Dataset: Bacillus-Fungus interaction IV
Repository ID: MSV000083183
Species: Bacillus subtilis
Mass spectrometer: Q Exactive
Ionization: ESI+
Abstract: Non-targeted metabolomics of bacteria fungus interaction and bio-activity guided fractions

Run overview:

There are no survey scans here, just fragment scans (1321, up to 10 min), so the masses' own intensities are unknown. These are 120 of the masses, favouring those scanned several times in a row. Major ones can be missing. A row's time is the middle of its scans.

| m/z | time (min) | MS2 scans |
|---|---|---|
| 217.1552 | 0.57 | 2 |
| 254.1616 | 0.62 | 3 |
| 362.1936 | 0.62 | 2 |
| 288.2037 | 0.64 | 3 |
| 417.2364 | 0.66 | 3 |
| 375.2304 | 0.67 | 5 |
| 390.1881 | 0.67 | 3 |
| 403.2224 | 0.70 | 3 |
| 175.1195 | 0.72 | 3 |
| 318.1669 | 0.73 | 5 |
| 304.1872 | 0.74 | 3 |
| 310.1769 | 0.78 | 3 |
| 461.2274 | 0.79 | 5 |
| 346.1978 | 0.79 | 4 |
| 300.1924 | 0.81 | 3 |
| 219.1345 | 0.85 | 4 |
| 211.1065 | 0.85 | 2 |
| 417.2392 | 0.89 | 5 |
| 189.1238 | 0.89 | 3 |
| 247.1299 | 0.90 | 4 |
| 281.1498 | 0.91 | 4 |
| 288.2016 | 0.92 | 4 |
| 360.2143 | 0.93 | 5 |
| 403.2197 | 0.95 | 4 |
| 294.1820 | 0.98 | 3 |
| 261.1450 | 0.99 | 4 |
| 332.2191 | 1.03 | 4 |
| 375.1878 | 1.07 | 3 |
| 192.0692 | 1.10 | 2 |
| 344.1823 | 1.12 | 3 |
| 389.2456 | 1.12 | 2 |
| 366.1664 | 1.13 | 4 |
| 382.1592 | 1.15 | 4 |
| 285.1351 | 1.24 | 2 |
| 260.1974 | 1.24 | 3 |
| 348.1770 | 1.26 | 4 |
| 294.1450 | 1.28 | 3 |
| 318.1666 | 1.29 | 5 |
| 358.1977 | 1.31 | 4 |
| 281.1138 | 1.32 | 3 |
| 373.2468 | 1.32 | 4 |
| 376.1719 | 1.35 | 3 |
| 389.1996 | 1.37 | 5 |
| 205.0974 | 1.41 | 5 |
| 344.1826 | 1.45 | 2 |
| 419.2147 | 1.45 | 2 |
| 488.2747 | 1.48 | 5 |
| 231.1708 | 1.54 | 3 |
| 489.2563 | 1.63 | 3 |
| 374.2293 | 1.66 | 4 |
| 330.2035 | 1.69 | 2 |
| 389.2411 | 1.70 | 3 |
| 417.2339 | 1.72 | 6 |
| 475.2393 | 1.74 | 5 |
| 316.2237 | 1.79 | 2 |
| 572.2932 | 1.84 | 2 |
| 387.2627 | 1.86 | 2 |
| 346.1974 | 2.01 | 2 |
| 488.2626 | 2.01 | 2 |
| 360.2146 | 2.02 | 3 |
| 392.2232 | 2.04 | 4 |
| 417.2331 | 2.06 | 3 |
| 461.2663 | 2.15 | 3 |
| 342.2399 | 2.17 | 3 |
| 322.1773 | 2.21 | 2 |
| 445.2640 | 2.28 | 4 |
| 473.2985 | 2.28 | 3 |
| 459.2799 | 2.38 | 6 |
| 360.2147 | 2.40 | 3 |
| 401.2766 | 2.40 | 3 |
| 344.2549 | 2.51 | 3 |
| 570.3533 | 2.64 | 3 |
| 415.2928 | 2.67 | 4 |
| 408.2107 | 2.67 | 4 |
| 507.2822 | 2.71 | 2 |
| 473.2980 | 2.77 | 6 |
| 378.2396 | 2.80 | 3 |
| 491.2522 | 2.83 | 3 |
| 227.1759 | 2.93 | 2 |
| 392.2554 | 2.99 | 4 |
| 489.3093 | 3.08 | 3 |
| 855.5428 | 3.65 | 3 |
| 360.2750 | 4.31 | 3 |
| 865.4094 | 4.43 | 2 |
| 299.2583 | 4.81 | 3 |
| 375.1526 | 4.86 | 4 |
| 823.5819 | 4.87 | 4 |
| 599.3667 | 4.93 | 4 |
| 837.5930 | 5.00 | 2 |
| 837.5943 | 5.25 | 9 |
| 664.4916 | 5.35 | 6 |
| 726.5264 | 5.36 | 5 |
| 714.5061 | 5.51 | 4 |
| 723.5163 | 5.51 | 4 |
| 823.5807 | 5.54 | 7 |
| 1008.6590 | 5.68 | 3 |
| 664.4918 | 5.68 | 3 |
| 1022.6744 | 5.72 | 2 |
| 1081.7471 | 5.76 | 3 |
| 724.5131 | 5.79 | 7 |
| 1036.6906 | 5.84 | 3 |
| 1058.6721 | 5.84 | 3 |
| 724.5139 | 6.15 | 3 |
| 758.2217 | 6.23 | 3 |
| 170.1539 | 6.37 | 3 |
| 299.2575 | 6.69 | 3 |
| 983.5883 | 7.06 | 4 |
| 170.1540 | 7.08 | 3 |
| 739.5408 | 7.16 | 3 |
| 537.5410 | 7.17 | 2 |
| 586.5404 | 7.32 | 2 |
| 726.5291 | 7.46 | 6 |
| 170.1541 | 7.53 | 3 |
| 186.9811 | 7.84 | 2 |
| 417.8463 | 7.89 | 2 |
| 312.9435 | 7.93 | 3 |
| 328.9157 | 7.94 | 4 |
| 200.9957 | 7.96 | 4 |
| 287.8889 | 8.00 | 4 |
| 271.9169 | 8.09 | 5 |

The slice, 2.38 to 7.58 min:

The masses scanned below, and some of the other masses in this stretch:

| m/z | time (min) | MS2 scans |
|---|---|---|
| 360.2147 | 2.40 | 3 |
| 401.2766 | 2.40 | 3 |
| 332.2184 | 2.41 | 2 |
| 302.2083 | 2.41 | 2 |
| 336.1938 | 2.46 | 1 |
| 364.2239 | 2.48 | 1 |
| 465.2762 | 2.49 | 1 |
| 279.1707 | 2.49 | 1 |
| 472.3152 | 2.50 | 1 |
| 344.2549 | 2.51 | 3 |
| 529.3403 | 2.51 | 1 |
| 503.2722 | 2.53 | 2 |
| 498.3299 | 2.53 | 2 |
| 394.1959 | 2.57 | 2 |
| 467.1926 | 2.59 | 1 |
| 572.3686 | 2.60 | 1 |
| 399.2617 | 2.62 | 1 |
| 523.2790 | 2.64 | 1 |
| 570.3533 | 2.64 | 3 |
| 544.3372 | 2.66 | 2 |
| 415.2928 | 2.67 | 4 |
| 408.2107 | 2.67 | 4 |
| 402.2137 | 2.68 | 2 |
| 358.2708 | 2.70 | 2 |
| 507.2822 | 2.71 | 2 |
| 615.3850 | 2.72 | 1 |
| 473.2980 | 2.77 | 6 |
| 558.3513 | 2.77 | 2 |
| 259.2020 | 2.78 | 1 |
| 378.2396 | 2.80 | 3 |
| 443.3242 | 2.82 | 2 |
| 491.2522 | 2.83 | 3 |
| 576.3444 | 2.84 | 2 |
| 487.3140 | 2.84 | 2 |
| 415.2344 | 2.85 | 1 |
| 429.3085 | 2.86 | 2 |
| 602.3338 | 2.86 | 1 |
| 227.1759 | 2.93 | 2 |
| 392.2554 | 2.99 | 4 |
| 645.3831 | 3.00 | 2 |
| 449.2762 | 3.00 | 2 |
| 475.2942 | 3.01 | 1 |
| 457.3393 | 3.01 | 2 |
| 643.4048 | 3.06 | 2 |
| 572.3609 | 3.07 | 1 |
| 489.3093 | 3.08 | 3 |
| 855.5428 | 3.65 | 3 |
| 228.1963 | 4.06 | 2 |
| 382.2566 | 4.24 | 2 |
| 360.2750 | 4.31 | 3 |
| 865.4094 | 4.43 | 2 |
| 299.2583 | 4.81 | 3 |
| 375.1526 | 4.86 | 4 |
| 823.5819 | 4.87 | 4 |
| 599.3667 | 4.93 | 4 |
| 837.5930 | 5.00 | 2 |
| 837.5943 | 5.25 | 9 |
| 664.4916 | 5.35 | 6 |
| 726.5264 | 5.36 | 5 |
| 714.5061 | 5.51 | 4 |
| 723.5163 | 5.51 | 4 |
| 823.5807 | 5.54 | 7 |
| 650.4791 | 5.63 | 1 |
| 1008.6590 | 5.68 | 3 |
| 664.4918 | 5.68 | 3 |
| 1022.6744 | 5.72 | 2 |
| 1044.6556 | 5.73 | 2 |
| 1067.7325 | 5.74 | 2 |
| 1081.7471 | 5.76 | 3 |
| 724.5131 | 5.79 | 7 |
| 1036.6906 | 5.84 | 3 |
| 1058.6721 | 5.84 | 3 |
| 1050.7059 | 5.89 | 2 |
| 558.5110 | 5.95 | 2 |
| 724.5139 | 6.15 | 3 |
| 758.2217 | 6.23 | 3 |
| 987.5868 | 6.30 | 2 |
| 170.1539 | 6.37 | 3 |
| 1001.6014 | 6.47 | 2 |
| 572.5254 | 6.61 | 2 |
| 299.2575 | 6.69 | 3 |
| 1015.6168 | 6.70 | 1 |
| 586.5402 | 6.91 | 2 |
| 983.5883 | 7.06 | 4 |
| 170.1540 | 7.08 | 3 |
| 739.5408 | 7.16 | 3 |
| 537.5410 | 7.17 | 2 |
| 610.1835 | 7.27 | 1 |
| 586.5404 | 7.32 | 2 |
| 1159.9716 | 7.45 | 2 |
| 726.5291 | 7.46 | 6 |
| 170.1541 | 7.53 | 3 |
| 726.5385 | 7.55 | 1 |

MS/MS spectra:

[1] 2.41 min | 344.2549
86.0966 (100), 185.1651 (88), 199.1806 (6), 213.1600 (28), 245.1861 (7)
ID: [M+H]+ of C17H33N3O4; a weak lead is Val-Leu-Ile, CCC(C)C(NC(=O)C(CC(C)C)NC(=O)C(N)C(C)C)C(=O)O or something close to it. Class: Polypeptides.
Peak formulas, by exact mass:
  m/z 86.0966 C5H12N+
  m/z 185.1651 C10H21N2O+ (C7H13NO3 lost)
  m/z 199.1806 C11H23N2O+ (C6H11NO3 lost)
  m/z 213.1600 C11H21N2O2+ (C6H13NO2 lost)
  m/z 245.1861 C12H25N2O3+ (C5H9NO lost)

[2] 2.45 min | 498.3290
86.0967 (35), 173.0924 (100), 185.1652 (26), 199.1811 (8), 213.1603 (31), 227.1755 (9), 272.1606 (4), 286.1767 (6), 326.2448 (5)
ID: C24H44N5O6+; most likely C24H43N5O6 as [M+H]+. No structure assigned. This scan alone may not settle the call.
Peak formulas, by exact mass:
  m/z 86.0967 C5H12N+
  m/z 173.0924 C7H13N2O3+
  m/z 185.1652 C10H21N2O+
  m/z 199.1811 C11H23N2O+
  m/z 213.1603 C11H21N2O2+
  m/z 227.1755 C12H23N2O2+
  m/z 272.1606 C12H22N3O4+
  m/z 286.1767 C13H24N3O4+
  m/z 326.2448 C17H32N3O3+ (C7H12N2O3 lost)

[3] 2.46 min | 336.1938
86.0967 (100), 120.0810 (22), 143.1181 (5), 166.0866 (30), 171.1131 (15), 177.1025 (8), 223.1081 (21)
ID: [M+H]+ of C17H25N3O4; a weak lead is Ile-Gly-Phe, CCC(C)C(N)C(=O)NCC(=O)NC(Cc1ccccc1)C(=O)O or something close to it. Class: Polypeptides.
Peak formulas, by exact mass:
  m/z 86.0967 C5H12N+
  m/z 120.0810 C8H10N+
  m/z 143.1181 C7H15N2O+ (C10H11NO3 lost)
  m/z 166.0866 C9H12NO2+ (C8H14N2O2 lost)
  m/z 171.1131 C8H15N2O2+ (C9H11NO2 lost)
  m/z 177.1025 C10H13N2O+ (C7H13NO3 lost)
  m/z 223.1081 C11H15N2O3+ (C6H11NO lost)

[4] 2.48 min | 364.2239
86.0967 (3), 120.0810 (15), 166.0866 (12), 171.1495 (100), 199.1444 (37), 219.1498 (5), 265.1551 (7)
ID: [M+H]+ of C19H29N3O4; probably Val-Val-Phe, CC(C)C(N)C(=O)NC(C(=O)NC(Cc1ccccc1)C(=O)O)C(C)C or a near isomer. Class: Polypeptides.
Peak formulas, by exact mass:
  m/z 120.0810 C8H10N+
  m/z 166.0866 C9H12NO2+ (C10H18N2O2 lost)
  m/z 171.1495 C9H19N2O+ (C10H11NO3 lost)
  m/z 199.1444 C10H19N2O2+ (C9H11NO2 lost)
  m/z 219.1498 C13H19N2O+ (C6H11NO3 lost)
  m/z 265.1551 C14H21N2O3+ (C5H9NO lost)

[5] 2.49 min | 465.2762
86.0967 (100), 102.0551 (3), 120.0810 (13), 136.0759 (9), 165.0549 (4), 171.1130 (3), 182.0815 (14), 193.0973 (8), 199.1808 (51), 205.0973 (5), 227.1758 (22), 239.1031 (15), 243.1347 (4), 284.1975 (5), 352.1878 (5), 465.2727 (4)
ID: Candidate ion formulas, none certain: C28H37N2O4+ 0.20. Fragments with one fitting formula: 120.0810 C8H10N+, 86.0967 C5H12N+. Possible markers: 86.0967 (leucine or isoleucine immonium).

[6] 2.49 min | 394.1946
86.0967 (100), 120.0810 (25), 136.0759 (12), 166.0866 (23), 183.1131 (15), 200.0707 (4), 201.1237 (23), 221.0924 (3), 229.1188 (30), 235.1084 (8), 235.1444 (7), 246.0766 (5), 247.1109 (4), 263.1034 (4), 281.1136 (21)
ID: C19H28N3O6+; most likely C19H27N3O6 as [M+H]+. No structure assigned. This scan alone may not settle the call.
Candidates for C19H27N3O6 [M+H]+, with the chance of each:
  Asp-Phe-Leu, CC(C)CC(NC(=O)C(Cc1ccccc1)NC(=O)C(N)CC(=O)O)C(=O)O (0.28)
  Asp-Phe-Ile, CCC(C)C(NC(=O)C(Cc1ccccc1)NC(=O)C(N)CC(=O)O)C(=O)O (0.13)
  none of these (0.59)
Peak formulas, by exact mass:
  m/z 86.0967 C5H12N+
  m/z 120.0810 C8H10N+
  m/z 136.0759 C8H10NO+
  m/z 166.0866 C9H12NO2+
  m/z 183.1131 C9H15N2O2+
  m/z 201.1237 C9H17N2O3+ (C10H11NO3 lost)
  m/z 229.1188 C10H17N2O4+ (C9H11NO2 lost)
  m/z 235.1084 C12H15N2O3+ (C7H13NO3 lost)
  m/z 235.1444 C13H19N2O2+ (C6H9NO4 lost)
  m/z 246.0766 C13H12NO4+ (C6H16N2O2 lost)
  m/z 263.1034 C13H15N2O4+ (C6H13NO2 lost)
  m/z 281.1136 C13H17N2O5+ (C6H11NO lost)

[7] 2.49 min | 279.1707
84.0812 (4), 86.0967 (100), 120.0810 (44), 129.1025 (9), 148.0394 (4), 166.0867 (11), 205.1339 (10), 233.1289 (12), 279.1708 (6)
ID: [M+H]+ of C15H22N2O3; a weak lead is H-Leu-Phe-OH, CC(C)CC(N)C(=O)NC(Cc1ccccc1)C(=O)O or something close to it. Class: Carboxylic acids and derivatives.
Peak formulas, by exact mass:
  m/z 84.0812 C5H10N+ (C10H13NO3 lost)
  m/z 86.0967 C5H12N+ (C10H11NO3 lost)
  m/z 120.0810 C8H10N+ (C7H13NO3 lost)
  m/z 129.1025 C6H13N2O+ (C9H10O2 lost)
  m/z 148.0394 C8H6NO2+ (C7H17NO lost)
  m/z 166.0867 C9H12NO2+ (C6H11NO lost)
  m/z 205.1339 C12H17N2O+ (C3H6O2 lost)
  m/z 233.1289 C13H17N2O2+ (C2H6O lost)
  m/z 279.1708 C15H23N2O3+ precursor

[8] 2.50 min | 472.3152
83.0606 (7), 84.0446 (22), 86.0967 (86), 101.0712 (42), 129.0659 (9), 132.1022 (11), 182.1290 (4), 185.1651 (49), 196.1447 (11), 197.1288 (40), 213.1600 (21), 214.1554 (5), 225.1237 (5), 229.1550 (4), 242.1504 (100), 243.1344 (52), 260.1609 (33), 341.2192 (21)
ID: Candidate ion formulas, none certain: C27H42N3O4+ 0.08. Fragments with one fitting formula: 101.0712 C4H9N2O+, 86.0967 C5H12N+, 84.0446 C4H6NO+, 83.0606 C4H7N2+. Possible markers: 86.0967 (leucine or isoleucine immonium), 84.0446 (glutamate or glutamine fragment).

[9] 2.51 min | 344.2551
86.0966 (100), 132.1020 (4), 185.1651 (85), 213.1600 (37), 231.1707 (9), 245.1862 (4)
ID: [M+H]+ of C17H33N3O4; a weak lead is Val-Leu-Ile, CCC(C)C(NC(=O)C(CC(C)C)NC(=O)C(N)C(C)C)C(=O)O or something close to it. Class: Polypeptides.
Peak formulas, by exact mass:
  m/z 86.0966 C5H12N+
  m/z 185.1651 C10H21N2O+ (C7H13NO3 lost)
  m/z 213.1600 C11H21N2O2+ (C6H13NO2 lost)
  m/z 231.1707 C11H23N2O3+ (C6H11NO lost)
  m/z 245.1862 C12H25N2O3+ (C5H9NO lost)

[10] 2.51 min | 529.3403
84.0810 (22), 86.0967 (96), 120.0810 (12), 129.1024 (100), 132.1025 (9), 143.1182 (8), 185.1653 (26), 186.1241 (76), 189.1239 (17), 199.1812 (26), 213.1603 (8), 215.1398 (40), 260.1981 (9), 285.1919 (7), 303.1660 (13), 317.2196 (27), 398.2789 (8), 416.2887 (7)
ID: Ion formula probably C24H45N6O7+.
Peak formulas, by exact mass:
  m/z 84.0810 C5H10N+
  m/z 86.0967 C5H12N+
  m/z 120.0810 C8H10N+
  m/z 129.1024 C6H13N2O+
  m/z 132.1025 C6H14NO2+
  m/z 143.1182 C7H15N2O+
  m/z 185.1653 C10H21N2O+
  m/z 186.1241 C8H16N3O2+
  m/z 189.1239 C8H17N2O3+
  m/z 199.1812 C11H23N2O+
  m/z 213.1603 C11H21N2O2+
  m/z 215.1398 C10H19N2O3+
  m/z 260.1981 C12H26N3O3+
  m/z 285.1919 C13H25N4O3+
  m/z 303.1660 C12H23N4O5+
  m/z 317.2196 C14H29N4O4+
  m/z 416.2887 C19H38N5O5+ (C5H7NO2 lost)

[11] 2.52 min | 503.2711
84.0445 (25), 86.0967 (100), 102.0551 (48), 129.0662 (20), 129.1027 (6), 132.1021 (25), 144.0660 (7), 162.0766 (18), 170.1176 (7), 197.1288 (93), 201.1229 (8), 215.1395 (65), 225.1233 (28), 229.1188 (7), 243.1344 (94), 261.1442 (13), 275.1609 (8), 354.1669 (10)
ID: [M+H]+ of C22H38N4O9; a weak lead is CC(C)CC(N)C(=O)NC(CCC(=O)O)C(=O)NC(CCC(=O)O)C(=O)NC(CC(C)C)C(=O)O or something close to it. Class: Polypeptides.
Candidates for C22H38N4O9 [M+H]+, with the chance of each:
  CC(C)CC(N)C(=O)NC(CCC(=O)O)C(=O)NC(CCC(=O)O)C(=O)NC(CC(C)C)C(=O)O (0.34)
  none of these (0.66)
Peak formulas, by exact mass:
  m/z 84.0445 C4H6NO+
  m/z 86.0967 C5H12N+
  m/z 102.0551 C4H8NO2+
  m/z 129.0662 C5H9N2O2+
  m/z 129.1027 C6H13N2O+
  m/z 132.1021 C6H14NO2+
  m/z 144.0660 C6H10NO3+
  m/z 162.0766 C6H12NO4+
  m/z 170.1176 C9H16NO2+
  m/z 197.1288 C10H17N2O2+
  m/z 201.1229 C9H17N2O3+
  m/z 215.1395 C10H19N2O3+
  m/z 225.1233 C11H17N2O3+
  m/z 229.1188 C10H17N2O4+
  m/z 243.1344 C11H19N2O4+
  m/z 261.1442 C11H21N2O5+
  m/z 275.1609 C12H23N2O5+
  m/z 354.1669 C16H24N3O6+ (C6H15NO3 lost)

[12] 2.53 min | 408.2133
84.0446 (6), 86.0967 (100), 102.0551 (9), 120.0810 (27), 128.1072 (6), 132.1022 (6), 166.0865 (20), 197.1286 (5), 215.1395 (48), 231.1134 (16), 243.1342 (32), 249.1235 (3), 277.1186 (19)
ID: [M+H]+ of C20H29N3O6; a weak lead is Ile-Glu-Phe, CCC(C)C(N)C(=O)NC(CCC(=O)O)C(=O)NC(Cc1ccccc1)C(=O)O or something close to it.
Candidates for C20H29N3O6 [M+H]+, with the chance of each:
  Ile-Glu-Phe, CCC(C)C(N)C(=O)NC(CCC(=O)O)C(=O)NC(Cc1ccccc1)C(=O)O (0.34)
  Leu-Glu-Phe, CC(C)CC(N)C(=O)NC(CCC(=O)O)C(=O)NC(Cc1ccccc1)C(=O)O (0.09)
  Glu-Ile-Phe, CCC(C)C(NC(=O)C(N)CCC(=O)O)C(=O)NC(Cc1ccccc1)C(=O)O (0.04)
  none of these (0.53)
Peak formulas, by exact mass:
  m/z 84.0446 C4H6NO+
  m/z 86.0967 C5H12N+
  m/z 102.0551 C4H8NO2+
  m/z 120.0810 C8H10N+
  m/z 128.1072 C7H14NO+
  m/z 132.1022 C6H14NO2+
  m/z 166.0865 C9H12NO2+
  m/z 197.1286 C10H17N2O2+
  m/z 215.1395 C10H19N2O3+ (C10H11NO3 lost)
  m/z 231.1134 C13H15N2O2+ (C7H15NO4 lost)
  m/z 243.1342 C11H19N2O4+ (C9H11NO2 lost)
  m/z 277.1186 C14H17N2O4+ (C6H13NO2 lost)

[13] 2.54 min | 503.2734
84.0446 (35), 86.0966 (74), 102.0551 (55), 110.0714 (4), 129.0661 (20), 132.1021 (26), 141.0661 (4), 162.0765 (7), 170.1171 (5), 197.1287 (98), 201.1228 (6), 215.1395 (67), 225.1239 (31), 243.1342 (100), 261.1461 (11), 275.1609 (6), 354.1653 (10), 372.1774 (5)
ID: [M+H]+ of C22H38N4O9; a weak lead is CC(C)CC(N)C(=O)NC(CCC(=O)O)C(=O)NC(CCC(=O)O)C(=O)NC(CC(C)C)C(=O)O or something close to it. Class: Polypeptides.
Candidates for C22H38N4O9 [M+H]+, with the chance of each:
  CC(C)CC(N)C(=O)NC(CCC(=O)O)C(=O)NC(CCC(=O)O)C(=O)NC(CC(C)C)C(=O)O (0.34)
  none of these (0.66)
Peak formulas, by exact mass:
  m/z 84.0446 C4H6NO+
  m/z 86.0966 C5H12N+
  m/z 102.0551 C4H8NO2+
  m/z 110.0714 C5H8N3+
  m/z 129.0661 C5H9N2O2+
  m/z 132.1021 C6H14NO2+
  m/z 141.0661 C6H9N2O2+
  m/z 162.0765 C6H12NO4+
  m/z 170.1171 C9H16NO2+
  m/z 197.1287 C10H17N2O2+
  m/z 201.1228 C9H17N2O3+
  m/z 215.1395 C10H19N2O3+
  m/z 225.1239 C11H17N2O3+
  m/z 243.1342 C11H19N2O4+
  m/z 261.1461 C11H21N2O5+
  m/z 275.1609 C12H23N2O5+
  m/z 354.1653 C16H24N3O6+ (C6H15NO3 lost)
  m/z 372.1774 C16H26N3O7+ (C6H13NO2 lost)

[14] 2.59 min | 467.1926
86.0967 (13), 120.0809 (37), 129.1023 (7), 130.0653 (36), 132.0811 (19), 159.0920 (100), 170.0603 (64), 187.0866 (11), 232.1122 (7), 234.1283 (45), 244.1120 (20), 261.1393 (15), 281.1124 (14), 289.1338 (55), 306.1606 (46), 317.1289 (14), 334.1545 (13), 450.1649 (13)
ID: [M+H]+ of C24H26N4O6; probably NC(Cc1c[nH]c2ccccc12)C(=O)NC(Cc1ccccc1)C(=O)NC(CC(=O)O)C(=O)O or a near isomer.
Peak formulas, by exact mass:
  m/z 86.0967 C5H12N+
  m/z 120.0809 C8H10N+
  m/z 129.1023 C6H13N2O+
  m/z 130.0653 C9H8N+
  m/z 132.0811 C9H10N+
  m/z 159.0920 C10H11N2+
  m/z 170.0603 C11H8NO+
  m/z 187.0866 C11H11N2O+
  m/z 232.1122 C17H14N+
  m/z 234.1283 C17H16N+
  m/z 244.1120 C18H14N+
  m/z 261.1393 C18H17N2+
  m/z 281.1124 C13H17N2O5+ (C11H10N2O lost)
  m/z 289.1338 C19H17N2O+ (C5H10N2O5 lost)
  m/z 306.1606 C19H20N3O+ (C5H7NO5 lost)
  m/z 317.1289 C20H17N2O2+ (C4H10N2O4 lost)
  m/z 334.1545 C20H20N3O2+ (C4H7NO4 lost)
  m/z 450.1649 C24H24N3O6+ (NH3 lost)

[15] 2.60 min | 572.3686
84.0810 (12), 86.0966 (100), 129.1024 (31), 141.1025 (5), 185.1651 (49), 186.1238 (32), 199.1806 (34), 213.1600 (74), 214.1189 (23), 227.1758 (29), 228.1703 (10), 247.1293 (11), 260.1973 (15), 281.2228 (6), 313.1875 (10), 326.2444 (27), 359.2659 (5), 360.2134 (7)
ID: Fragments with one fitting formula: 86.0966 C5H12N+, 84.0810 C5H10N+. Possible markers: 86.0966 (leucine or isoleucine immonium).

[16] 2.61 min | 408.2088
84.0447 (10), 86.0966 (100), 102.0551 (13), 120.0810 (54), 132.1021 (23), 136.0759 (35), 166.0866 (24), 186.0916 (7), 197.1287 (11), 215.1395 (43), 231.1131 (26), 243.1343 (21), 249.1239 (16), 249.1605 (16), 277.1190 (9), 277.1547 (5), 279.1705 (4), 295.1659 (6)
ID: Fragments with one fitting formula: 120.0810 C8H10N+, 102.0551 C4H8NO2+, 86.0966 C5H12N+, 84.0447 C4H6NO+. Possible markers: 120.0810 (phenylalanine immonium), 86.0966 (leucine or isoleucine immonium).

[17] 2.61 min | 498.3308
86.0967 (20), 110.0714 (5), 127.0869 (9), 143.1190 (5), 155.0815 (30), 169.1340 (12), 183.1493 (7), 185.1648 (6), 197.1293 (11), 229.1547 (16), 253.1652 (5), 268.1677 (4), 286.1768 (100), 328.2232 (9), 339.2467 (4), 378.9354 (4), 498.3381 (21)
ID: Ion formula probably C24H44N5O6+.
Peak formulas, by exact mass:
  m/z 86.0967 C5H12N+
  m/z 110.0714 C5H8N3+
  m/z 127.0869 C6H11N2O+
  m/z 143.1190 C7H15N2O+
  m/z 155.0815 C7H11N2O2+
  m/z 169.1340 C9H17N2O+
  m/z 183.1493 C10H19N2O+
  m/z 185.1648 C10H21N2O+
  m/z 197.1293 C10H17N2O2+
  m/z 229.1547 C11H21N2O3+
  m/z 286.1768 C13H24N3O4+
  m/z 328.2232 C16H30N3O4+ (C8H14N2O2 lost)

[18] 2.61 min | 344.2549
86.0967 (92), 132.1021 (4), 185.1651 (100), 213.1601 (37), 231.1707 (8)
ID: [M+H]+ of C17H33N3O4; a weak lead is Val-Leu-Ile, CCC(C)C(NC(=O)C(CC(C)C)NC(=O)C(N)C(C)C)C(=O)O or something close to it. Class: Polypeptides.
Peak formulas, by exact mass:
  m/z 86.0967 C5H12N+
  m/z 185.1651 C10H21N2O+ (C7H13NO3 lost)
  m/z 213.1601 C11H21N2O2+ (C6H13NO2 lost)
  m/z 231.1707 C11H23N2O3+ (C6H11NO lost)

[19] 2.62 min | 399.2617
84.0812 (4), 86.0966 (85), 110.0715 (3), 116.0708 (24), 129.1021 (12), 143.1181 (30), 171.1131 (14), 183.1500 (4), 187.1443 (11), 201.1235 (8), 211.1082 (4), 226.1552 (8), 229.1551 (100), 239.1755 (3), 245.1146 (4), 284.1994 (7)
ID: [M+H]+ of C19H34N4O5; a weak lead is Ile-Gly-Leu-Pro, CCC(C)C(N)C(=O)NCC(=O)NC(CC(C)C)C(=O)N1CCCC1C(=O)O or something close to it.
Peak formulas, by exact mass:
  m/z 84.0812 C5H10N+
  m/z 86.0966 C5H12N+
  m/z 116.0708 C5H10NO2+
  m/z 129.1021 C6H13N2O+
  m/z 143.1181 C7H15N2O+
  m/z 171.1131 C8H15N2O2+
  m/z 183.1500 C10H19N2O+
  m/z 187.1443 C9H19N2O2+
  m/z 201.1235 C9H17N2O3+ (C10H18N2O2 lost)
  m/z 211.1082 C10H15N2O3+ (C9H20N2O2 lost)
  m/z 226.1552 C11H20N3O2+ (C8H15NO3 lost)
  m/z 229.1551 C11H21N2O3+ (C8H14N2O2 lost)

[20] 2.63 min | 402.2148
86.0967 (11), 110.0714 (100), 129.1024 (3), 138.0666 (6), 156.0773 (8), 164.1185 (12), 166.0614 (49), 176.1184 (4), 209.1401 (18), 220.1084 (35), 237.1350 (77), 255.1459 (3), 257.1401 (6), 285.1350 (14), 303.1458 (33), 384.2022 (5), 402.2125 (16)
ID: [M+H]+ of C20H27N5O4; probably CC(C)C(N)C(=O)NC(Cc1cnc[nH]1)C(=O)NC(Cc1ccccc1)C(=O)O or a near isomer. Class: Polypeptides.
Peak formulas, by exact mass:
  m/z 86.0967 C5H12N+
  m/z 110.0714 C5H8N3+
  m/z 138.0666 C6H8N3O+
  m/z 156.0773 C6H10N3O2+
  m/z 164.1185 C9H14N3+
  m/z 166.0614 C7H8N3O2+
  m/z 209.1401 C10H17N4O+ (C10H11NO3 lost)
  m/z 220.1084 C11H14N3O2+ (C9H14N2O2 lost)
  m/z 237.1350 C11H17N4O2+ (C9H11NO2 lost)
  m/z 257.1401 C14H17N4O+ (C6H11NO3 lost)
  m/z 285.1350 C15H17N4O2+ (C5H11NO2 lost)
  m/z 303.1458 C15H19N4O3+ (C5H9NO lost)
  m/z 384.2022 C20H26N5O3+ (H2O lost)
  m/z 402.2125 C20H28N5O4+ precursor

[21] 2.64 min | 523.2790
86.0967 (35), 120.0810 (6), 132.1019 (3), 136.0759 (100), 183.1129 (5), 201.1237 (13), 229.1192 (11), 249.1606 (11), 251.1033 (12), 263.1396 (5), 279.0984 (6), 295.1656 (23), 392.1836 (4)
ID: C25H39N4O8+; most likely C25H38N4O8 as [M+H]+. No structure assigned. Class: Polypeptides.
Peak formulas, by exact mass:
  m/z 86.0967 C5H12N+
  m/z 120.0810 C8H10N+
  m/z 136.0759 C8H10NO+
  m/z 183.1129 C9H15N2O2+
  m/z 201.1237 C9H17N2O3+
  m/z 229.1192 C10H17N2O4+
  m/z 249.1606 C14H21N2O2+
  m/z 251.1033 C12H15N2O4+
  m/z 263.1396 C14H19N2O3+
  m/z 279.0984 C13H15N2O5+
  m/z 295.1656 C15H23N2O4+

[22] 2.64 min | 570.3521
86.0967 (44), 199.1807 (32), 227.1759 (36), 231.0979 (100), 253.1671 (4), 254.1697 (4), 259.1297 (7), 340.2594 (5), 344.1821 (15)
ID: Ion formula probably C27H48N5O8+.
Peak formulas, by exact mass:
  m/z 86.0967 C5H12N+
  m/z 199.1807 C11H23N2O+
  m/z 227.1759 C12H23N2O2+
  m/z 231.0979 C9H15N2O5+
  m/z 259.1297 C11H19N2O5+
  m/z 340.2594 C18H34N3O3+
  m/z 344.1821 C15H26N3O6+

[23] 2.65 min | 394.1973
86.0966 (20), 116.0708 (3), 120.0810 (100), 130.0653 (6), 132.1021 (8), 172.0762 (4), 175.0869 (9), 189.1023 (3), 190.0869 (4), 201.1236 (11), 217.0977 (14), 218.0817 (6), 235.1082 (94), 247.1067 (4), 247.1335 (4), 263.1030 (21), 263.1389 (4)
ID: C19H28N3O6+; most likely C19H27N3O6 as [M+H]+. No structure assigned. Class: Polypeptides.
Peak formulas, by exact mass:
  m/z 86.0966 C5H12N+
  m/z 120.0810 C8H10N+
  m/z 130.0653 C9H8N+
  m/z 132.1021 C6H14NO2+
  m/z 175.0869 C10H11N2O+
  m/z 201.1236 C9H17N2O3+ (C10H11NO3 lost)
  m/z 217.0977 C12H13N2O2+ (C7H15NO4 lost)
  m/z 218.0817 C12H12NO3+ (C7H16N2O3 lost)
  m/z 235.1082 C12H15N2O3+ (C7H13NO3 lost)
  m/z 263.1030 C13H15N2O4+ (C6H13NO2 lost)

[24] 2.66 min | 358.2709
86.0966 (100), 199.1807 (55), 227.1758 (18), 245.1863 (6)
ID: C18H36N3O4+; most likely C18H35N3O4 as [M+H]+. No structure assigned.
Candidates for C18H35N3O4 [M+H]+, with the chance of each:
  Leu-leu-leu, CC(C)CC(N)C(=O)NC(CC(C)C)C(=O)NC(CC(C)C)C(=O)O (0.15)
  Ile-Ile-Ile, CCC(C)C(N)C(=O)NC(C(=O)NC(C(=O)O)C(C)CC)C(C)CC (0.04)
  none of these (0.81)
Peak formulas, by exact mass:
  m/z 86.0966 C5H12N+
  m/z 199.1807 C11H23N2O+ (C7H13NO3 lost)
  m/z 227.1758 C12H23N2O2+ (C6H13NO2 lost)
  m/z 245.1863 C12H25N2O3+ (C6H11NO lost)

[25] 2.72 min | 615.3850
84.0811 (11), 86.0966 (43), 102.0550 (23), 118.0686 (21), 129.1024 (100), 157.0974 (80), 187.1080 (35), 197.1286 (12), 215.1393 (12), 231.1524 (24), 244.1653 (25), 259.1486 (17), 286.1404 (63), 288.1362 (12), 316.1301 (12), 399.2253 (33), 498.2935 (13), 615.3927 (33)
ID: Fragments with one fitting formula: 102.0550 C4H8NO2+, 86.0966 C5H12N+, 84.0811 C5H10N+. Possible markers: 86.0966 (leucine or isoleucine immonium).

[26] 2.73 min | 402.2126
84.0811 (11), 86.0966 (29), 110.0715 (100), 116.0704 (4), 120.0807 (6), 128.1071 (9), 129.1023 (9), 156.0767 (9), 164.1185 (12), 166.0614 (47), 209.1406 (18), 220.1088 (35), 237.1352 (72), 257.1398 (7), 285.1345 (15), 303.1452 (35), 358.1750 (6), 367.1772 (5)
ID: [M+H]+ of C20H27N5O4; probably CC(C)C(N)C(=O)NC(Cc1cnc[nH]1)C(=O)NC(Cc1ccccc1)C(=O)O or a near isomer. Class: Polypeptides.
Peak formulas, by exact mass:
  m/z 84.0811 C5H10N+
  m/z 86.0966 C5H12N+
  m/z 110.0715 C5H8N3+
  m/z 116.0704 C5H10NO2+
  m/z 120.0807 C8H10N+
  m/z 128.1071 C7H14NO+
  m/z 129.1023 C6H13N2O+
  m/z 156.0767 C6H10N3O2+
  m/z 164.1185 C9H14N3+
  m/z 166.0614 C7H8N3O2+
  m/z 209.1406 C10H17N4O+ (C10H11NO3 lost)
  m/z 220.1088 C11H14N3O2+ (C9H14N2O2 lost)
  m/z 237.1352 C11H17N4O2+ (C9H11NO2 lost)
  m/z 257.1398 C14H17N4O+ (C6H11NO3 lost)
  m/z 285.1345 C15H17N4O2+ (C5H11NO2 lost)
  m/z 303.1452 C15H19N4O3+ (C5H9NO lost)
  m/z 358.1750 C19H24N3O4+ (CH4N2 lost)
  m/z 367.1772 C20H23N4O3+ (H2O + NH3 lost)

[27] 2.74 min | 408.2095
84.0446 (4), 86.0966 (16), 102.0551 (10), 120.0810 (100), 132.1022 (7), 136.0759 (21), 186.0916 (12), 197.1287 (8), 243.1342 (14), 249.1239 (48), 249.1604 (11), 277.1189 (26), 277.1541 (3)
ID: Fragments with one fitting formula: 120.0810 C8H10N+, 102.0551 C4H8NO2+, 86.0966 C5H12N+. Possible markers: 120.0810 (phenylalanine immonium), 86.0966 (leucine or isoleucine immonium).

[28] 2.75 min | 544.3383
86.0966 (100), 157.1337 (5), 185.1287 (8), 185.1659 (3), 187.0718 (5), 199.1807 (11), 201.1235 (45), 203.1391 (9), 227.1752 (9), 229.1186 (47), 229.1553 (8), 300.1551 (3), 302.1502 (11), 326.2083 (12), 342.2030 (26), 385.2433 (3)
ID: Ion formula probably C25H46N5O8+. This scan alone may not settle the call.
Peak formulas, by exact mass:
  m/z 86.0966 C5H12N+
  m/z 157.1337 C8H17N2O+
  m/z 185.1287 C9H17N2O2+
  m/z 187.0718 C7H11N2O4+
  m/z 199.1807 C11H23N2O+
  m/z 201.1235 C9H17N2O3+
  m/z 203.1391 C9H19N2O3+
  m/z 227.1752 C12H23N2O2+
  m/z 229.1186 C10H17N2O4+
  m/z 229.1553 C11H21N2O3+
  m/z 326.2083 C16H28N3O4+
  m/z 342.2030 C16H28N3O5+

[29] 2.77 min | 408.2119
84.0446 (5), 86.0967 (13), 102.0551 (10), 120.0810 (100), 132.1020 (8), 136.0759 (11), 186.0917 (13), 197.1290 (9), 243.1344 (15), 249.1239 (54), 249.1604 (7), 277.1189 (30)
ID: C20H30N3O6+; most likely C20H29N3O6 as [M+H]+. No structure assigned. Class: Polypeptides.
Peak formulas, by exact mass:
  m/z 84.0446 C4H6NO+
  m/z 86.0967 C5H12N+
  m/z 102.0551 C4H8NO2+
  m/z 120.0810 C8H10N+
  m/z 132.1020 C6H14NO2+
  m/z 136.0759 C8H10NO+
  m/z 186.0917 C12H12NO+
  m/z 197.1290 C10H17N2O2+
  m/z 243.1344 C11H19N2O4+ (C9H11NO2 lost)
  m/z 249.1239 C13H17N2O3+ (C7H13NO3 lost)
  m/z 249.1604 C14H21N2O2+ (C6H9NO4 lost)
  m/z 277.1189 C14H17N2O4+ (C6H13NO2 lost)

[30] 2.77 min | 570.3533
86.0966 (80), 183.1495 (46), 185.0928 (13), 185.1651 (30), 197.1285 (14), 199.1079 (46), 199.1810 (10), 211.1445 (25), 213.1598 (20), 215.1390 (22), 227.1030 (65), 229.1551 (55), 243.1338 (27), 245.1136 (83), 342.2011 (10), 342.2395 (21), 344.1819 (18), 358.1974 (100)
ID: Ion formula probably C27H48N5O8+.
Peak formulas, by exact mass:
  m/z 86.0966 C5H12N+
  m/z 183.1495 C10H19N2O+
  m/z 185.0928 C8H13N2O3+
  m/z 185.1651 C10H21N2O+
  m/z 197.1285 C10H17N2O2+
  m/z 199.1079 C9H15N2O3+
  m/z 199.1810 C11H23N2O+
  m/z 211.1445 C11H19N2O2+
  m/z 213.1598 C11H21N2O2+
  m/z 215.1390 C10H19N2O3+
  m/z 227.1030 C10H15N2O4+
  m/z 229.1551 C11H21N2O3+
  m/z 243.1338 C11H19N2O4+
  m/z 245.1136 C10H17N2O5+
  m/z 342.2395 C17H32N3O4+
  m/z 344.1819 C15H26N3O6+
  m/z 358.1974 C16H28N3O6+

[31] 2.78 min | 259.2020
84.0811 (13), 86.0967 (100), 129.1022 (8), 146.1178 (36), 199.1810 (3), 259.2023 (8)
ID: [M+H]+ of C13H26N2O3; a weak lead is Leu-leu-ome, COC(=O)C(CC(C)C)NC(=O)C(N)CC(C)C or something close to it. Class: Carboxylic acids and derivatives.
Peak formulas, by exact mass:
  m/z 84.0811 C5H10N+ (C8H17NO3 lost)
  m/z 86.0967 C5H12N+ (C8H15NO3 lost)
  m/z 129.1022 C6H13N2O+ (C7H14O2 lost)
  m/z 146.1178 C7H16NO2+ (C6H11NO lost)
  m/z 259.2023 C13H27N2O3+ precursor

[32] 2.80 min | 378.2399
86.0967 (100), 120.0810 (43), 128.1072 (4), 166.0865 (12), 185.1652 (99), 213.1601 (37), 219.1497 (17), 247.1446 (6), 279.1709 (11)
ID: [M+H]+ of C20H31N3O4; a weak lead is Ile-Val-Phe, CCC(C)C(N)C(=O)NC(C(=O)NC(Cc1ccccc1)C(=O)O)C(C)C or something close to it. Class: Polypeptides.
Candidates for C20H31N3O4 [M+H]+, with the chance of each:
  Ile-Val-Phe, CCC(C)C(N)C(=O)NC(C(=O)NC(Cc1ccccc1)C(=O)O)C(C)C (0.13)
  Leu-Val-Phe, CC(C)CC(N)C(=O)NC(C(=O)NC(Cc1ccccc1)C(=O)O)C(C)C (0.10)
  Val-Leu-Phe, CC(C)CC(NC(=O)C(N)C(C)C)C(=O)NC(Cc1ccccc1)C(=O)O (0.07)
  Val-Ile-Phe, CCC(C)C(NC(=O)C(N)C(C)C)C(=O)NC(Cc1ccccc1)C(=O)O (0.06)
  none of these (0.64)
Peak formulas, by exact mass:
  m/z 86.0967 C5H12N+
  m/z 120.0810 C8H10N+
  m/z 128.1072 C7H14NO+
  m/z 166.0865 C9H12NO2+
  m/z 185.1652 C10H21N2O+ (C10H11NO3 lost)
  m/z 213.1601 C11H21N2O2+ (C9H11NO2 lost)
  m/z 219.1497 C13H19N2O+ (C7H13NO3 lost)
  m/z 247.1446 C14H19N2O2+ (C6H13NO2 lost)
  m/z 279.1709 C15H23N2O3+ (C5H9NO lost)

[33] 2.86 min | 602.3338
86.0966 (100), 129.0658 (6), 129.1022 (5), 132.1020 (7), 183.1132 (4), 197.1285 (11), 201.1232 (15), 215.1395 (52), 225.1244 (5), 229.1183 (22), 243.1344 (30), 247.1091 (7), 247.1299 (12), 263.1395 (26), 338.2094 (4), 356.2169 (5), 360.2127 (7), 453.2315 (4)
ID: Fragments with one fitting formula: 129.0658 C5H9N2O2+, 86.0966 C5H12N+. Possible markers: 86.0966 (leucine or isoleucine immonium).

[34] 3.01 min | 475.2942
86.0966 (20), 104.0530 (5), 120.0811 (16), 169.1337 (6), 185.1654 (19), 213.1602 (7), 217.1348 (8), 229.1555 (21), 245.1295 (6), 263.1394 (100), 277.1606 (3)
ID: Ion formula probably C25H39N4O5+.
Peak formulas, by exact mass:
  m/z 86.0966 C5H12N+
  m/z 120.0811 C8H10N+
  m/z 169.1337 C9H17N2O+
  m/z 185.1654 C10H21N2O+
  m/z 213.1602 C11H21N2O2+
  m/z 217.1348 C13H17N2O+
  m/z 229.1555 C11H21N2O3+
  m/z 245.1295 C14H17N2O2+
  m/z 263.1394 C14H19N2O3+

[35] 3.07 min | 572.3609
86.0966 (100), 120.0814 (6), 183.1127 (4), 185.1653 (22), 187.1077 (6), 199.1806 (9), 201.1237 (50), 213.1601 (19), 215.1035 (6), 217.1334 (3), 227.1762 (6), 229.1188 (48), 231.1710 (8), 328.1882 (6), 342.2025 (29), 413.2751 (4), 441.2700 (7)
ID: Fragments with one fitting formula: 120.0814 C8H10N+, 86.0966 C5H12N+. Possible markers: 86.0966 (leucine or isoleucine immonium).

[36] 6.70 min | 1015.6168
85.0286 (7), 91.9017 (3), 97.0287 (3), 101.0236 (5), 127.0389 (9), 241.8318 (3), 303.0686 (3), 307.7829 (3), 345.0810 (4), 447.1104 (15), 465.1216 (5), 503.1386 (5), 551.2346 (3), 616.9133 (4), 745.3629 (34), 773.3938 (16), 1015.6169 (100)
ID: Fragments with one fitting formula: 101.0236 C4H5O3+, 85.0286 C4H5O2+.

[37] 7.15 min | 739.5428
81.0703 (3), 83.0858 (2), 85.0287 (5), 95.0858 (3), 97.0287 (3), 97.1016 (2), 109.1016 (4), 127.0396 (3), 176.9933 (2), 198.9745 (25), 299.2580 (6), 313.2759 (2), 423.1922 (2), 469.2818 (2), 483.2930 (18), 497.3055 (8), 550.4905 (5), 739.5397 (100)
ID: Fragments with one fitting formula: 109.1016 C8H13+, 97.1016 C7H13+, 95.0858 C7H11+, 85.0287 C4H5O2+, 83.0858 C6H11+, 81.0703 C6H9+.

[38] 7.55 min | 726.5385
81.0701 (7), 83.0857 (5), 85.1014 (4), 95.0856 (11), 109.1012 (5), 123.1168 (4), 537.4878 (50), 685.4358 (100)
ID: Fragments with one fitting formula: 109.1012 C8H13+, 95.0856 C7H11+, 83.0857 C6H11+, 81.0701 C6H9+.

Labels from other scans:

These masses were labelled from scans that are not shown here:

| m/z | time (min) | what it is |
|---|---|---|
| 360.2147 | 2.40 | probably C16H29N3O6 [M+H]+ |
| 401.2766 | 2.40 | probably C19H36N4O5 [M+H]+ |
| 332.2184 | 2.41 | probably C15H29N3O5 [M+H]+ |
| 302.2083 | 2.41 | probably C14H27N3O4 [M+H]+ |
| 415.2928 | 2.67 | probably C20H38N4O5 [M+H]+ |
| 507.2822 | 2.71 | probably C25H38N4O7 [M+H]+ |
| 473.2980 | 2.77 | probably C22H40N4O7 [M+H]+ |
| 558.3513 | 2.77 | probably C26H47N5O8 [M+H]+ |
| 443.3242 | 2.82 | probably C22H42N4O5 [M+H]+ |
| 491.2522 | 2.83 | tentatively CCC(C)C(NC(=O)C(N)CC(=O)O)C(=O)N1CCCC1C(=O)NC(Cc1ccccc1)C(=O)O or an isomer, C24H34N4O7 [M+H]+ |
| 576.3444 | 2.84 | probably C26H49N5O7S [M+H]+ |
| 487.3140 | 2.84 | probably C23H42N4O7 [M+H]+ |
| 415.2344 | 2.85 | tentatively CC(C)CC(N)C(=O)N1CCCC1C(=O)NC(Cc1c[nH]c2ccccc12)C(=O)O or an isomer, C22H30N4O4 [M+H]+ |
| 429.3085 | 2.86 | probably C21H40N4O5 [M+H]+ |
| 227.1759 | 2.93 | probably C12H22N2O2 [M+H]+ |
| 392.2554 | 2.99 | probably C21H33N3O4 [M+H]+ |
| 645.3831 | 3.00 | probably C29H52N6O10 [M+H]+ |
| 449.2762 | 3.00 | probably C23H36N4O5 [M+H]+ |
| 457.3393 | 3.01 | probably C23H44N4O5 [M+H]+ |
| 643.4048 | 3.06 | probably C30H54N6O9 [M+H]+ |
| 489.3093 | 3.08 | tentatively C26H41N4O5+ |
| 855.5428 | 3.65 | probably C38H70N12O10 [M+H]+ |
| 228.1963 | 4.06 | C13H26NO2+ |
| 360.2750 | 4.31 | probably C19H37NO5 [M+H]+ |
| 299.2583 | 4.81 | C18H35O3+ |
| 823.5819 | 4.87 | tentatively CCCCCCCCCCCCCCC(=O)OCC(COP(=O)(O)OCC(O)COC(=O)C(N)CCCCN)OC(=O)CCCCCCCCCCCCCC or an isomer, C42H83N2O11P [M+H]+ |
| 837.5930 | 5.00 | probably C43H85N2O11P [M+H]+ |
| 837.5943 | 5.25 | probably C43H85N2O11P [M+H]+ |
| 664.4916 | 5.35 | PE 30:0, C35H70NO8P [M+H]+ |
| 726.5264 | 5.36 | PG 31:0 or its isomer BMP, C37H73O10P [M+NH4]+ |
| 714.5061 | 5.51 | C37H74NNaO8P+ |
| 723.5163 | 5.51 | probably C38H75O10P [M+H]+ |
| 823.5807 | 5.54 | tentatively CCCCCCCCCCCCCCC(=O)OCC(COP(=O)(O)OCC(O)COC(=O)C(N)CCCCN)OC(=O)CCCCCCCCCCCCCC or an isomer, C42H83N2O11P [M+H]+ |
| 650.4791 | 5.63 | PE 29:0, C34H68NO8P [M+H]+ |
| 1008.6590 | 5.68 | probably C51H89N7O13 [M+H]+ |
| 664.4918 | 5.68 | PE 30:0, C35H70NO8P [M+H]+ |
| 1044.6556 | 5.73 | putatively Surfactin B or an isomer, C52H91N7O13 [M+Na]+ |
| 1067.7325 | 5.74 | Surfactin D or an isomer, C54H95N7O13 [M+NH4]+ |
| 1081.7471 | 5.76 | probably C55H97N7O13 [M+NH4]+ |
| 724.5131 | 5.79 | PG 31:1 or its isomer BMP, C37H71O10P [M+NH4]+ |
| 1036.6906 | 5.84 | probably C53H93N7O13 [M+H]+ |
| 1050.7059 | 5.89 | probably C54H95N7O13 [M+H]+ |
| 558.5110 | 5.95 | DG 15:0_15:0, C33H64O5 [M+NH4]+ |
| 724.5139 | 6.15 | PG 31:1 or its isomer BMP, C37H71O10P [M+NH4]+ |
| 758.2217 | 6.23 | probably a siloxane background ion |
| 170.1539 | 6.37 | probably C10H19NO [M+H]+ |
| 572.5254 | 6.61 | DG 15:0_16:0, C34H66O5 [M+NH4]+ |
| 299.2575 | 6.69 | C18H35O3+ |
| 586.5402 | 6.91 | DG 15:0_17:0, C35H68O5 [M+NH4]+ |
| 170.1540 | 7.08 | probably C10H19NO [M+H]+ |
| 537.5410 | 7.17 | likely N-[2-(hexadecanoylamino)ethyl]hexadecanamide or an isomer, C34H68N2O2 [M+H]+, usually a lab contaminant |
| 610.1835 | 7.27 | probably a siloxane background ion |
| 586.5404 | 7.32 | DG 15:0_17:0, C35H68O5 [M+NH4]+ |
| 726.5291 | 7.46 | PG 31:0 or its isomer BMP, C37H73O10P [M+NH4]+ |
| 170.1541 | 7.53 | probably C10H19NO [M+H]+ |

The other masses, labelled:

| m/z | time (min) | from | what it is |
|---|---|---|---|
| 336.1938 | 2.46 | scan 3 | tentatively Ile-Gly-Phe or an isomer, C17H25N3O4 [M+H]+ |
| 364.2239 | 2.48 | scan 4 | likely Val-Val-Phe or an isomer, C19H29N3O4 [M+H]+ |
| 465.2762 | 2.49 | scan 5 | unknown |
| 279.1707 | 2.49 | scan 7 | tentatively H-Leu-Phe-OH or an isomer, C15H22N2O3 [M+H]+ |
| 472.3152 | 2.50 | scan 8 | unknown |
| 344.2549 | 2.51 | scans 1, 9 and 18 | tentatively Val-Leu-Ile or an isomer, C17H33N3O4 [M+H]+ |
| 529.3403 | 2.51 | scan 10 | tentatively C24H45N6O7+ |
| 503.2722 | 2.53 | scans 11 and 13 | tentatively CC(C)CC(N)C(=O)NC(CCC(=O)O)C(=O)NC(CCC(=O)O)C(=O)NC(CC(C)C)C(=O)O or an isomer, C22H38N4O9 [M+H]+ |
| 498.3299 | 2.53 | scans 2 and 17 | probably C24H43N5O6 [M+H]+ |
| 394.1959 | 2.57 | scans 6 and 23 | probably C19H27N3O6 [M+H]+ |
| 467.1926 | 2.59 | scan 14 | likely NC(Cc1c[nH]c2ccccc12)C(=O)NC(Cc1ccccc1)C(=O)NC(CC(=O)O)C(=O)O or an isomer, C24H26N4O6 [M+H]+ |
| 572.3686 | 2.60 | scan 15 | unknown |
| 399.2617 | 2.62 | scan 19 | tentatively Ile-Gly-Leu-Pro or an isomer, C19H34N4O5 [M+H]+ |
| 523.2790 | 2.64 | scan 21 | probably C25H38N4O8 [M+H]+ |
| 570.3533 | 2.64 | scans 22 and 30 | tentatively C27H48N5O8+ |
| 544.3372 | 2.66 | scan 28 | tentatively C25H46N5O8+ |
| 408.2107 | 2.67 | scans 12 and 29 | tentatively Ile-Glu-Phe or an isomer, C20H29N3O6 [M+H]+ |
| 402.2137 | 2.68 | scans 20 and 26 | likely CC(C)C(N)C(=O)NC(Cc1cnc[nH]1)C(=O)NC(Cc1ccccc1)C(=O)O or an isomer, C20H27N5O4 [M+H]+ |
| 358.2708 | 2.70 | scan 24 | probably C18H35N3O4 [M+H]+ |
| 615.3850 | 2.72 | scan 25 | unknown |
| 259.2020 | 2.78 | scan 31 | tentatively Leu-leu-ome or an isomer, C13H26N2O3 [M+H]+ |
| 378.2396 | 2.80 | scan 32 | tentatively Ile-Val-Phe or an isomer, C20H31N3O4 [M+H]+ |
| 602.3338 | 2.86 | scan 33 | unknown |
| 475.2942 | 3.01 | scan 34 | tentatively C25H39N4O5+ |
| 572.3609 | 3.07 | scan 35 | unknown |
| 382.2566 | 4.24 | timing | probably [M+Na]+ of the molecule that gives 360.2750 (C19H37NO5) |
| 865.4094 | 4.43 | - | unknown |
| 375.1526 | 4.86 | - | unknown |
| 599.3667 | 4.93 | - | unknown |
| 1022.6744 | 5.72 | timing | probably [M+H]+ of the molecule that gives 1044.6556 (putatively Surfactin B or an isomer) |
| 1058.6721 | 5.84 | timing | probably [M+Na]+ of the molecule that gives 1036.6906 (C53H93N7O13) |
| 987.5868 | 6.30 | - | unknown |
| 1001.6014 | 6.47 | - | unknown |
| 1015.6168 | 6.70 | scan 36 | unknown |
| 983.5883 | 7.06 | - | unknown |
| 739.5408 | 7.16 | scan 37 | unknown |
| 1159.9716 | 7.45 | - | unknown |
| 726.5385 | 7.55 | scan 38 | unknown |

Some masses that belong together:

- At 4.31 min, 2 masses probably come from one molecule, C19H37NO5: 360.2750 [M+H]+ and 382.2566 [M+Na]+.
- At 5.73 min, 2 masses probably come from one molecule, putatively Surfactin B or an isomer (C52H91N7O13): 1044.6556 [M+Na]+ and 1022.6744 [M+H]+.
- At 5.84 min, 2 masses probably come from one molecule, C53H93N7O13: 1036.6906 [M+H]+ and 1058.6721 [M+Na]+.